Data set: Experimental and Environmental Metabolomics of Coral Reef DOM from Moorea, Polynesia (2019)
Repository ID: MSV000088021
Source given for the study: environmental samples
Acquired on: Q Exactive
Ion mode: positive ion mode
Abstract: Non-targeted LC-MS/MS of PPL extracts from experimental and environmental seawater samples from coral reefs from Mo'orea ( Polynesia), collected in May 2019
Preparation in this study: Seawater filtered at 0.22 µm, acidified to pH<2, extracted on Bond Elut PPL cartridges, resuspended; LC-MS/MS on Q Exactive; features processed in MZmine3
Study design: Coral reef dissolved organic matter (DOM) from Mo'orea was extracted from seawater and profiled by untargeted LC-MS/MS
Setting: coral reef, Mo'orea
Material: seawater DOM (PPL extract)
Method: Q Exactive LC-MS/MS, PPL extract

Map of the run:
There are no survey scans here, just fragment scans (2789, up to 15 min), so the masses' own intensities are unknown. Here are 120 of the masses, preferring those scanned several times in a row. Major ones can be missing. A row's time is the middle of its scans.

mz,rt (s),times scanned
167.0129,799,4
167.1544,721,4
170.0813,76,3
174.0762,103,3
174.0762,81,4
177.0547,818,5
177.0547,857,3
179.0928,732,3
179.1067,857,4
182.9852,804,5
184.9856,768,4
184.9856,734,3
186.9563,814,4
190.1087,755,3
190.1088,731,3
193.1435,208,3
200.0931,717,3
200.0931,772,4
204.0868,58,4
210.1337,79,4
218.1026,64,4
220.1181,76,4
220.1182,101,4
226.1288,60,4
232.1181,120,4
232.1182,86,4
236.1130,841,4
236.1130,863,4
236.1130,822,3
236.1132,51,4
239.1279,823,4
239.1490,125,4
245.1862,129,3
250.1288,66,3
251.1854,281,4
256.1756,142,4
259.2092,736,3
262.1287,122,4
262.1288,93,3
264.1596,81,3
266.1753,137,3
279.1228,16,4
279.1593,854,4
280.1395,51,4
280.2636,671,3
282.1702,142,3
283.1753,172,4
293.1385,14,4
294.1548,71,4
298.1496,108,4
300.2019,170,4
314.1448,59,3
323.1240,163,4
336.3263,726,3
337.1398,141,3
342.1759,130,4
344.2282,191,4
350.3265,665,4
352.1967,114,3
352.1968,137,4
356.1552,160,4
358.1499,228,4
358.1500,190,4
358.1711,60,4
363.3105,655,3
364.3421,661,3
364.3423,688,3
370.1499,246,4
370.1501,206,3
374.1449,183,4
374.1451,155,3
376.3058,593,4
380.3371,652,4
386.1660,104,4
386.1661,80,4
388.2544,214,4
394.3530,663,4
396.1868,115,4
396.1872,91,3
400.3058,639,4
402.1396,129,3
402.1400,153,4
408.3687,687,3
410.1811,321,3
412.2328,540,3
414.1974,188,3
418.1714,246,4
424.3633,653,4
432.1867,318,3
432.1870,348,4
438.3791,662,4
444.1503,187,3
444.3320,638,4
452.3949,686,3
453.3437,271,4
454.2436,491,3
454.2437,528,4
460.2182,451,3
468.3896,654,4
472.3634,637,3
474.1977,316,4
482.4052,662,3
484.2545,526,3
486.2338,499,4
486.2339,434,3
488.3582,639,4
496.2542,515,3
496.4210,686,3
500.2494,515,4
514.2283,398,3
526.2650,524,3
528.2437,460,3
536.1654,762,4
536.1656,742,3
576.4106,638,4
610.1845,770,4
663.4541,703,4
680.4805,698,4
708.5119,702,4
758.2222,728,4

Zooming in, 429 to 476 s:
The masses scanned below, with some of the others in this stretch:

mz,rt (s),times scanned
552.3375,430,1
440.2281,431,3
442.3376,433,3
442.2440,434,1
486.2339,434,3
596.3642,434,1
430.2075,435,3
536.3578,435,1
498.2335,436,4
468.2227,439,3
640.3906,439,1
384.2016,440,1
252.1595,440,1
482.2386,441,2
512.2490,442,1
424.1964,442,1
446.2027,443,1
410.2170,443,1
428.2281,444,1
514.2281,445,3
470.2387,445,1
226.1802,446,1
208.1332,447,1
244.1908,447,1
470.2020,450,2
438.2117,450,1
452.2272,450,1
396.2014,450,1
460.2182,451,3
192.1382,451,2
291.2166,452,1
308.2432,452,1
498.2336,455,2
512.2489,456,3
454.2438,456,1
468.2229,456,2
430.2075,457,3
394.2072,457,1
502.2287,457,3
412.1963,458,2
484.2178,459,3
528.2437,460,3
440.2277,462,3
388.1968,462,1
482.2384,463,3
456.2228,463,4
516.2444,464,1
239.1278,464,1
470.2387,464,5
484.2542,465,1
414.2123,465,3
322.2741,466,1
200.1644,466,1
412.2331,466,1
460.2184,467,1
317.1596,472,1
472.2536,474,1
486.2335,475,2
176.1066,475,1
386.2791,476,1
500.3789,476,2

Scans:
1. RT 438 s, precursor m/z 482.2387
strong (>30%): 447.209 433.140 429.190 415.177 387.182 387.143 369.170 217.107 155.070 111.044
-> C24H36NO9+; most likely C24H32O9 as [M+NH4]+. No structure assigned.

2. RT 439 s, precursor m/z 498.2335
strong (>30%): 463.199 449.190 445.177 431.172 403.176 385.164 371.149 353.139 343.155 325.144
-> Fragments: 403.176 C22H27O7+, 385.164 C22H25O6+, 371.149 C21H23O6+, 353.139 C21H21O5+. Tentative composition C24H36NO10+.

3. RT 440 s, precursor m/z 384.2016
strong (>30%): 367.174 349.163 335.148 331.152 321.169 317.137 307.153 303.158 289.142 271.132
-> Composition C19H30NO7+; not identified further.

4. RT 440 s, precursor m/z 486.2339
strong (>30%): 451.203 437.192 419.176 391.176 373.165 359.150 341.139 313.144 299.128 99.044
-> Assigned ions: 391.176 C21H27O7+, 359.150 C20H23O6+, 99.044 C5H7O2+. C23H36NO10+; most likely C23H32O10 as [M+NH4]+. No structure assigned.

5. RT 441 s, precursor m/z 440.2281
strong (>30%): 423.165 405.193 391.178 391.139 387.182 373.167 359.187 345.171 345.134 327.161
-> C22H34NO8+; most likely C22H30O8 as [M+NH4]+. No structure assigned.

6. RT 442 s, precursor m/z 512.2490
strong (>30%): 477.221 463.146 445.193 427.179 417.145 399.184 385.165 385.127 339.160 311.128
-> Composition C25H38NO10+; not identified further. A better scan would help confirm this. Much of the strong signal is not assigned to this ion.

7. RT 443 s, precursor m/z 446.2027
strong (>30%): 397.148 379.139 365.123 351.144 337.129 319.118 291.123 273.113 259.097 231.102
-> C20H32NO10+; most likely C20H28O10 as [M+NH4]+. No structure assigned.

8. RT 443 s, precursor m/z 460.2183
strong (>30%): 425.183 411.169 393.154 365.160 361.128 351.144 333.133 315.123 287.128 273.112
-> Fragment formulas: 393.154 C20H25O8+, 365.160 C19H25O7+, 333.133 C18H21O6+, 315.123 C18H19O5+. C21H34NO10+; most likely C21H30O10 as [M+NH4]+. No structure assigned.

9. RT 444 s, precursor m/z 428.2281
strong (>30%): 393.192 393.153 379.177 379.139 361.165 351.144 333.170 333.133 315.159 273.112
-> Composition C21H34NO8+; not identified further.

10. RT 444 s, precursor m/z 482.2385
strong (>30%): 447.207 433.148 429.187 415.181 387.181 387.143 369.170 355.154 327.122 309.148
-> C24H36NO9+; most likely C24H32O9 as [M+NH4]+. No structure assigned.

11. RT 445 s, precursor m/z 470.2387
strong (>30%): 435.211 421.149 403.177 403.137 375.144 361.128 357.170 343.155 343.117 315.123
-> Assigned product ions: 375.144 C20H23O7+, 357.170 C21H25O5+, 343.155 C20H23O5+. C23H36NO9+; most likely C23H32O9 as [M+NH4]+. No structure assigned. Much of the strong signal is not assigned to this ion.

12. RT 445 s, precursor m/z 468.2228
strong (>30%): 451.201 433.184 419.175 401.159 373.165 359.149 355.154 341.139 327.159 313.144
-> Assigned product ions: 401.159 C22H25O7+, 373.165 C21H25O6+, 359.149 C20H23O6+, 355.154 C21H23O5+, 341.139 C20H21O5+, 327.159 C20H23O4+. C23H34NO9+; most likely C23H30O9 as [M+NH4]+. No structure assigned.

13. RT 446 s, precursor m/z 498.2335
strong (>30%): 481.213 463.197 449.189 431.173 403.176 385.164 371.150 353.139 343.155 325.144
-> Peaks explained: 463.197 C24H31O9+, 403.176 C22H27O7+, 371.150 C21H23O6+. Tentative composition C24H36NO10+.

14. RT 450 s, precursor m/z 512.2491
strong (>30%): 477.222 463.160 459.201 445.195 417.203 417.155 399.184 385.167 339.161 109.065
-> Composition C25H38NO10+; not identified further. A better scan would help confirm this.

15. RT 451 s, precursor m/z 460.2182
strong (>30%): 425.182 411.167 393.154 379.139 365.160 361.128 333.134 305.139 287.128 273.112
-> Peaks explained: 393.154 C20H25O8+, 365.160 C19H25O7+, 361.128 C19H21O7+, 333.134 C18H21O6+. C21H34NO10+; most likely C21H30O10 as [M+NH4]+. No structure assigned.

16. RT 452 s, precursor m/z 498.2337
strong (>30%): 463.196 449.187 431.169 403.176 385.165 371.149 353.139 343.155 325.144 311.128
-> C24H36NO10+; most likely C24H32O10 as [M+NH4]+. No structure assigned.

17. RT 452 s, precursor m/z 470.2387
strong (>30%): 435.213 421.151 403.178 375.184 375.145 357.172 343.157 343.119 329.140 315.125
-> C23H36NO9+; most likely C23H32O9 as [M+NH4]+. No structure assigned. Much of the strong signal is not assigned to this ion.

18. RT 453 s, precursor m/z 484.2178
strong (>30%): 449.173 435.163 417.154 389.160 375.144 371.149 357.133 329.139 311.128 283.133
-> Composition C23H34NO10+; not identified further. A better scan would help confirm this.

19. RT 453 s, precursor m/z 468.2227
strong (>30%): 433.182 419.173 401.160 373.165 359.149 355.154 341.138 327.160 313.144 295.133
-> Assigned ions: 401.160 C22H25O7+, 373.165 C21H25O6+, 355.154 C21H23O5+, 341.138 C20H21O5+. Composition C23H34NO9+; not identified further.

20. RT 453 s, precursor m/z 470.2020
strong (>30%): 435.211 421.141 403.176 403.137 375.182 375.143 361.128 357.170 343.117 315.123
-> C22H32NO10+; most likely C22H28O10 as [M+NH4]+. No structure assigned.

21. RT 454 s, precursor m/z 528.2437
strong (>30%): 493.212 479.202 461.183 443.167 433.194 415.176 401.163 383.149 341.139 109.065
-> Tentative composition C25H38NO11+.

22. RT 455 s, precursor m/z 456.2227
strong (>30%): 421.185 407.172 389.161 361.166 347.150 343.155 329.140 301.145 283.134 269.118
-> C22H34NO9+; most likely C22H30O9 as [M+NH4]+. No structure assigned.

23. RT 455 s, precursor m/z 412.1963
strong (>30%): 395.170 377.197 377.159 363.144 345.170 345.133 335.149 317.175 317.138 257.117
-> C20H30NO8+; most likely C20H26O8 as [M+NH4]+. No structure assigned.

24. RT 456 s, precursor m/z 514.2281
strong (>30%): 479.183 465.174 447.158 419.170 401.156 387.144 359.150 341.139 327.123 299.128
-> C24H36NO11+; most likely C24H32O11 as [M+NH4]+. No structure assigned.

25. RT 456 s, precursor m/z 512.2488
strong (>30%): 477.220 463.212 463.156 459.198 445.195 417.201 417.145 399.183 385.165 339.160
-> Composition C25H38NO10+; not identified further. A better scan would help confirm this.

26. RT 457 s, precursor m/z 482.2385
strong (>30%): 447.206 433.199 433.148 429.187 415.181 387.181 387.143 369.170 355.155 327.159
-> Composition C24H36NO9+; not identified further.

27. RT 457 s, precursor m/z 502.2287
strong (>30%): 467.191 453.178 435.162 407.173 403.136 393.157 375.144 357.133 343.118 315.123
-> Likely calcium adduct ion: CaC18H39N4O8Na+.

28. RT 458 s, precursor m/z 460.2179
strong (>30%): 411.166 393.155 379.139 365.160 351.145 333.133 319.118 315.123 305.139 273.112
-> C21H34NO10+; most likely C21H30O10 as [M+NH4]+. No structure assigned.

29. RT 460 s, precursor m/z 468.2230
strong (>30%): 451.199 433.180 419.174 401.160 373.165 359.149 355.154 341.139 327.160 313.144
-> C23H34NO9+; most likely C23H30O9 as [M+NH4]+. No structure assigned.

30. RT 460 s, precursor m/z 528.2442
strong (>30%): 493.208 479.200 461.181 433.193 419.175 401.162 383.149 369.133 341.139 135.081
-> Fragments: 493.208 C25H33O10+, 461.181 C24H29O9+, 383.149 C22H23O6+, 135.081 C9H11O+. Tentative composition C25H38NO11+.

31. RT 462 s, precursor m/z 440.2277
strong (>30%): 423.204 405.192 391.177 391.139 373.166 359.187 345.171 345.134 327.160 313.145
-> C22H34NO8+; most likely C22H30O8 as [M+NH4]+. No structure assigned.

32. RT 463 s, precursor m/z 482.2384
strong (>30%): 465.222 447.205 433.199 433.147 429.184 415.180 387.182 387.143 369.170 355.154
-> Assigned product ions: 387.182 C22H27O6+, 369.170 C22H25O5+, 355.154 C21H23O5+. Composition C24H36NO9+; not identified further.

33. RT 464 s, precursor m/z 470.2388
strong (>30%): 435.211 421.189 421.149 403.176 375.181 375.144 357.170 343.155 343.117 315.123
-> C23H36NO9+; most likely C23H32O9 as [M+NH4]+. No structure assigned.

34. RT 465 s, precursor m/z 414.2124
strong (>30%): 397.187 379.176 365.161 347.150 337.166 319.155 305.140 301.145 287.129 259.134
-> Fragments: 379.176 C20H27O7+, 347.150 C19H23O6+, 337.166 C18H25O6+, 305.140 C17H21O5+, 301.145 C18H21O4+, 287.129 C17H19O4+. C20H32NO8+; most likely C20H28O8 as [M+NH4]+. No structure assigned.

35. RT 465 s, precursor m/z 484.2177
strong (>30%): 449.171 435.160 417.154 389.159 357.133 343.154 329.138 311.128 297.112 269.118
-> C23H34NO10+; most likely C23H30O10 as [M+NH4]+. No structure assigned. A better scan would help confirm this.

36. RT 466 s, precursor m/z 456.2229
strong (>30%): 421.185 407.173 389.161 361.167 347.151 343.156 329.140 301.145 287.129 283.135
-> Composition C22H34NO9+; not identified further.

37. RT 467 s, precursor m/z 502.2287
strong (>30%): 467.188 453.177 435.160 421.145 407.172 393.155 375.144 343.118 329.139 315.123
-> Likely calcium adduct ion: CaC18H39N4O8Na+.

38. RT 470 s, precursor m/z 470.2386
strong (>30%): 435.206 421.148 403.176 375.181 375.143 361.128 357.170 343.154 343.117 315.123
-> C23H36NO9+; most likely C23H32O9 as [M+NH4]+. No structure assigned.

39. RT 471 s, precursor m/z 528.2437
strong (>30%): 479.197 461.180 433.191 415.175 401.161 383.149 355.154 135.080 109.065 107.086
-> Tentative composition C25H38NO11+. A better scan would help confirm this.

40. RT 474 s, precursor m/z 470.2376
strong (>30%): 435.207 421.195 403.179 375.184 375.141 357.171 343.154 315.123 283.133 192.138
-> Composition C23H36NO9+; not identified further.

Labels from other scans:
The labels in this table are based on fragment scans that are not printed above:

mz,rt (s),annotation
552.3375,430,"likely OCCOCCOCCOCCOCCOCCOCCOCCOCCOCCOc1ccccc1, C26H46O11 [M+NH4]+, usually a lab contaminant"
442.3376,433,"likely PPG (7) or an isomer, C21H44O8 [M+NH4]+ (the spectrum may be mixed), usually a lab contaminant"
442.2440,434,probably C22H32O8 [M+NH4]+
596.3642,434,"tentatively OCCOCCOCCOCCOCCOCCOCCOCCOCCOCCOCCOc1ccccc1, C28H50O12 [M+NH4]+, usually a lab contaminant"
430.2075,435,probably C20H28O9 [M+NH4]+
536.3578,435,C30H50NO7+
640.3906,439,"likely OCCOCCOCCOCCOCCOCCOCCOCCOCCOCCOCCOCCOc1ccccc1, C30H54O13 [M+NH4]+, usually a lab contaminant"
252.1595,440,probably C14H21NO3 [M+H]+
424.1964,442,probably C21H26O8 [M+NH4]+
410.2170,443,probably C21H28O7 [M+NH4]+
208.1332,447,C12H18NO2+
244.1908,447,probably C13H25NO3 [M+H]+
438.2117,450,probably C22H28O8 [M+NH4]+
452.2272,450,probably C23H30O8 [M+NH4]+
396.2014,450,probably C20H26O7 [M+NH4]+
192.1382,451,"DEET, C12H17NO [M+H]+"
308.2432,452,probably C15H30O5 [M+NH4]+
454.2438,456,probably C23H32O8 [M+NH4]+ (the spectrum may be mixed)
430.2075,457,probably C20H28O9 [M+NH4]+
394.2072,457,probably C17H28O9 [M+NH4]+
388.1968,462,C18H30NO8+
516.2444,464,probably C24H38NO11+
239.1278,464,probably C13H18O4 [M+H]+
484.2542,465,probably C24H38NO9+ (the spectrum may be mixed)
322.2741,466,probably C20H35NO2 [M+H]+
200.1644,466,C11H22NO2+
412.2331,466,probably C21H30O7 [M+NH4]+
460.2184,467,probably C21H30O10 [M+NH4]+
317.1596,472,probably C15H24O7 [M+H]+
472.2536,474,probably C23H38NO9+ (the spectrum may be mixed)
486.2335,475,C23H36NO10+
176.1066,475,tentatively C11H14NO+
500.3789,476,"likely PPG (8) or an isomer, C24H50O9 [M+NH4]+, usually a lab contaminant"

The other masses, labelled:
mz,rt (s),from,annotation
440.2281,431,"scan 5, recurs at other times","probably C22H30O8 [M+NH4]+ (perhaps background, or a peak's tail)"
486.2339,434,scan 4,probably C23H32O10 [M+NH4]+
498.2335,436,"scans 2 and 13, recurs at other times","tentatively C24H36NO10+ (perhaps background, or a peak's tail)"
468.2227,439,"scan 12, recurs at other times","probably C23H30O9 [M+NH4]+ (perhaps background, or a peak's tail)"
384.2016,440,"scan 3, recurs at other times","probably C19H30NO7+ (perhaps background, or a peak's tail)"
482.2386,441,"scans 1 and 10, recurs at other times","probably C24H32O9 [M+NH4]+ (perhaps background, or a peak's tail)"
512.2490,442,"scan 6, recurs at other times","probably C25H38NO10+ (the spectrum may be mixed) (perhaps background, or a peak's tail)"
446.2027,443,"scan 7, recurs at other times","probably C20H28O10 [M+NH4]+ (perhaps background, or a peak's tail)"
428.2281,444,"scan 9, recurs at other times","C21H34NO8+ (perhaps background, or a peak's tail)"
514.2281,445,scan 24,probably C24H32O11 [M+NH4]+
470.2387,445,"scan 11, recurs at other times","probably C23H32O9 [M+NH4]+ (the spectrum may be mixed) (perhaps background, or a peak's tail)"
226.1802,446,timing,probably [M+H-H2O]+ of the molecule that gives 244.1908 (C13H25NO3)
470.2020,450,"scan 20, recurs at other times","probably C22H28O10 [M+NH4]+ (perhaps background, or a peak's tail)"
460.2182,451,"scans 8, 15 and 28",probably C21H30O10 [M+NH4]+
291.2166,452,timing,probably [M+H]+ of the molecule that gives 308.2432 (C15H30O5)
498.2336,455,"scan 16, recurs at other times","probably C24H32O10 [M+NH4]+ (perhaps background, or a peak's tail)"
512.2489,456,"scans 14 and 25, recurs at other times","probably C25H38NO10+ (perhaps background, or a peak's tail)"
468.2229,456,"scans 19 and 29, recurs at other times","probably C23H30O9 [M+NH4]+ (perhaps background, or a peak's tail)"
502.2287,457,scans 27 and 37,probably a calcium adduct ion
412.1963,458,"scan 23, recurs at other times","probably C20H26O8 [M+NH4]+ (perhaps background, or a peak's tail)"
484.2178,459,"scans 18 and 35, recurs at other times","probably C23H30O10 [M+NH4]+ (perhaps background, or a peak's tail)"
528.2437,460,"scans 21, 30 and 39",tentatively C25H38NO11+
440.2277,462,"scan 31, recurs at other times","probably C22H30O8 [M+NH4]+ (perhaps background, or a peak's tail)"
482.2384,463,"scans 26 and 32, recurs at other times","probably C24H36NO9+ (perhaps background, or a peak's tail)"
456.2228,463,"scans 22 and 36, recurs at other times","probably C22H30O9 [M+NH4]+ (perhaps background, or a peak's tail)"
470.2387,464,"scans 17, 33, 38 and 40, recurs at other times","probably C23H32O9 [M+NH4]+ (the spectrum may be mixed) (perhaps background, or a peak's tail)"
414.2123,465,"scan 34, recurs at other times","probably C20H28O8 [M+NH4]+ (perhaps background, or a peak's tail)"
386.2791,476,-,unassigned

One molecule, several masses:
- At 447 s, 2 masses probably come from one molecule, C13H25NO3: 244.1908 [M+H]+ and 226.1802 [M+H-H2O]+.
- At 452 s, 2 masses probably come from one molecule, C15H30O5: 308.2432 [M+NH4]+ and 291.2166 [M+H]+.